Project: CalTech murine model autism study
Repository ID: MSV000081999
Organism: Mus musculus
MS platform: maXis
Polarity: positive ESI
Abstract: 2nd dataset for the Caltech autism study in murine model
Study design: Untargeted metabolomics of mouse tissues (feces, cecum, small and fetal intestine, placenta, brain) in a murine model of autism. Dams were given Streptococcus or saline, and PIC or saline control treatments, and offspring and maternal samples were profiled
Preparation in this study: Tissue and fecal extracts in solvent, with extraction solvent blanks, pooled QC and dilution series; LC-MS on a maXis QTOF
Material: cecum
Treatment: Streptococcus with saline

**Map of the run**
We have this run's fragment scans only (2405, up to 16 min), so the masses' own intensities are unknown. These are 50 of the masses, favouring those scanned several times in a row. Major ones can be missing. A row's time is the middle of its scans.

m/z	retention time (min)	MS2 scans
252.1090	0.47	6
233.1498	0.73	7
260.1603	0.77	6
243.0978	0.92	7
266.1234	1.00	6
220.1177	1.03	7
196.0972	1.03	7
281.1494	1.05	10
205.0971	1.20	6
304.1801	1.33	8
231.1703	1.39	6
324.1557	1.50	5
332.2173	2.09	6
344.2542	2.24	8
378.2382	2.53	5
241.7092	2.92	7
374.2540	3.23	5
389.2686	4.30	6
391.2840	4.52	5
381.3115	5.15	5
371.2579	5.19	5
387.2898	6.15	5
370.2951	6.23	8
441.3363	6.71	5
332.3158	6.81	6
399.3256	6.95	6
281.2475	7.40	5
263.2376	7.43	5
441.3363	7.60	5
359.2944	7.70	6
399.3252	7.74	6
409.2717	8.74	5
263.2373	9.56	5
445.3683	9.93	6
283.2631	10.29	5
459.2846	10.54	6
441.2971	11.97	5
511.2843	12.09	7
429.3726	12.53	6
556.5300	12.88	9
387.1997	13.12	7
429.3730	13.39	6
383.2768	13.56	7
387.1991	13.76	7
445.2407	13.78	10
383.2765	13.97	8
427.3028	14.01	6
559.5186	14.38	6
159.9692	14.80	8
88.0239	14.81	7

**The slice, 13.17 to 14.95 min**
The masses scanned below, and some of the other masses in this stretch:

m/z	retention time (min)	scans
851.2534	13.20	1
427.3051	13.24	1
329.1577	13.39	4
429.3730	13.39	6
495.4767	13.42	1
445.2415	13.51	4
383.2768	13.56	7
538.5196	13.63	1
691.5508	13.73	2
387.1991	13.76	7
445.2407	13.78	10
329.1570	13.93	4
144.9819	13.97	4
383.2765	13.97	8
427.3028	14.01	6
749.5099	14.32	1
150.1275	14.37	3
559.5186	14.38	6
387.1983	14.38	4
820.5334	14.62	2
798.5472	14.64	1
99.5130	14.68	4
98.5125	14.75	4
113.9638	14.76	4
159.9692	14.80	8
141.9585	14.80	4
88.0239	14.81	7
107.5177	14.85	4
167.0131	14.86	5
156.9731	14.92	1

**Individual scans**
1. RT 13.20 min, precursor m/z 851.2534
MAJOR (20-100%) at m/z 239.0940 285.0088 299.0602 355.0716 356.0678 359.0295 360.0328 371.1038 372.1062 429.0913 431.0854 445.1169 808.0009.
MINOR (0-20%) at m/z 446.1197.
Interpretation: Likely siloxane background ion. (p = 0.95)

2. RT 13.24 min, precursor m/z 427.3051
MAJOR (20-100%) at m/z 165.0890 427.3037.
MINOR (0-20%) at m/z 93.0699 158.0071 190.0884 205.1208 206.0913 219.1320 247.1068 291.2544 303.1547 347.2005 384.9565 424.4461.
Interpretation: Fragments with one fitting formula: 93.0699 C7H9+.

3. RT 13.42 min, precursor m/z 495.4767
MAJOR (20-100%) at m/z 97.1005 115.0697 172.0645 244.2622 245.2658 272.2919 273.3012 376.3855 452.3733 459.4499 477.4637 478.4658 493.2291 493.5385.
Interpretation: Tentative composition C32H63O3+.

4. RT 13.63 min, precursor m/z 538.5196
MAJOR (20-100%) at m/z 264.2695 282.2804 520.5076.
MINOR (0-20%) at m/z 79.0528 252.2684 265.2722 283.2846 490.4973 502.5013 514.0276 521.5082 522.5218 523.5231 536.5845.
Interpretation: [M+H]+ of Cer 18:1;O2/16:0, C34H67NO3 (rule-based lipid annotation).

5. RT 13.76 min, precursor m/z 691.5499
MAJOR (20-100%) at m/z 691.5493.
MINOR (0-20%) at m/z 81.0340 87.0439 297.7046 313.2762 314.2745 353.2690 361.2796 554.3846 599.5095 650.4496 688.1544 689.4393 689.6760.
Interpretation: Fragments with one fitting formula: 87.0439 C4H7O2+, 81.0340 C5H5O+.

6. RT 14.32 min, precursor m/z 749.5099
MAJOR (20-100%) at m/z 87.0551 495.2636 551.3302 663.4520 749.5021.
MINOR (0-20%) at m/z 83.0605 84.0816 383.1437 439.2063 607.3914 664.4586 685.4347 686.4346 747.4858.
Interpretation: Fragments with one fitting formula: 87.0551 C3H7N2O+, 83.0605 C4H7N2+.

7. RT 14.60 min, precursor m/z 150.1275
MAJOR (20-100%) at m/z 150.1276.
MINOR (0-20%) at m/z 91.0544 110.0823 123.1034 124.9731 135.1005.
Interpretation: Composition C10H16N+; not identified further. (p = 1.00)

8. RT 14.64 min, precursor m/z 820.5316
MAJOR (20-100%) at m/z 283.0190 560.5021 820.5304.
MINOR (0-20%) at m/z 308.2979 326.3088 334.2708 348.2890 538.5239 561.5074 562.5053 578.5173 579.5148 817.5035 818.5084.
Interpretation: C40H80NNaO12P+; most likely C40H80NO12P as [M+Na]+. No structure assigned. (p = 0.84) Likely class: Sphingolipids.

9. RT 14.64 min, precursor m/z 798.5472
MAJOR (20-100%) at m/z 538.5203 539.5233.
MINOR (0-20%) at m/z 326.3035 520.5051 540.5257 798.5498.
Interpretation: C40H81NO12P+; most likely C40H80NO12P as [M+H]+. No structure assigned. (p = 0.97)

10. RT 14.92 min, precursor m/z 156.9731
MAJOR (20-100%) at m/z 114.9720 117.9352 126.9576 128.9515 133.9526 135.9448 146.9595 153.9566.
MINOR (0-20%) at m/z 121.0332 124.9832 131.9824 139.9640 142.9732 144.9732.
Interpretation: Likely inorganic or metal-containing ion. (p = 0.80)

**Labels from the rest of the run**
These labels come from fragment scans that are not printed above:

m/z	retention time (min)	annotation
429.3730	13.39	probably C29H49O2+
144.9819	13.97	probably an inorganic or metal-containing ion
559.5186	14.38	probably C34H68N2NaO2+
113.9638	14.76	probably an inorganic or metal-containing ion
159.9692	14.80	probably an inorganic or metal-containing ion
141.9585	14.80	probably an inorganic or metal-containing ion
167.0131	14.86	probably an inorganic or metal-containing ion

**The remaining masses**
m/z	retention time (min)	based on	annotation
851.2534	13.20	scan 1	probably a siloxane background ion
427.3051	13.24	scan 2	unknown
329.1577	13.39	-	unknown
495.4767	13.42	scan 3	tentatively C32H63O3+
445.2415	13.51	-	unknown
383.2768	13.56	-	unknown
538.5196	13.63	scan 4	Cer 18:1;O2/16:0, C34H67NO3 [M+H]+
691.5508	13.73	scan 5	unknown
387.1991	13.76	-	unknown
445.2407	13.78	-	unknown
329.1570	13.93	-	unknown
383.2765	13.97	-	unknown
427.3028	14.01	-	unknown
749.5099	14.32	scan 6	unknown
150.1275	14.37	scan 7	C10H16N+
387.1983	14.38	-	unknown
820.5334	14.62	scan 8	probably C40H80NO12P [M+Na]+
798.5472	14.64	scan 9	probably C40H80NO12P [M+H]+
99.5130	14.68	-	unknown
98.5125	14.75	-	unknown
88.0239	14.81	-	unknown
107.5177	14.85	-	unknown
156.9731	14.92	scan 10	probably an inorganic or metal-containing ion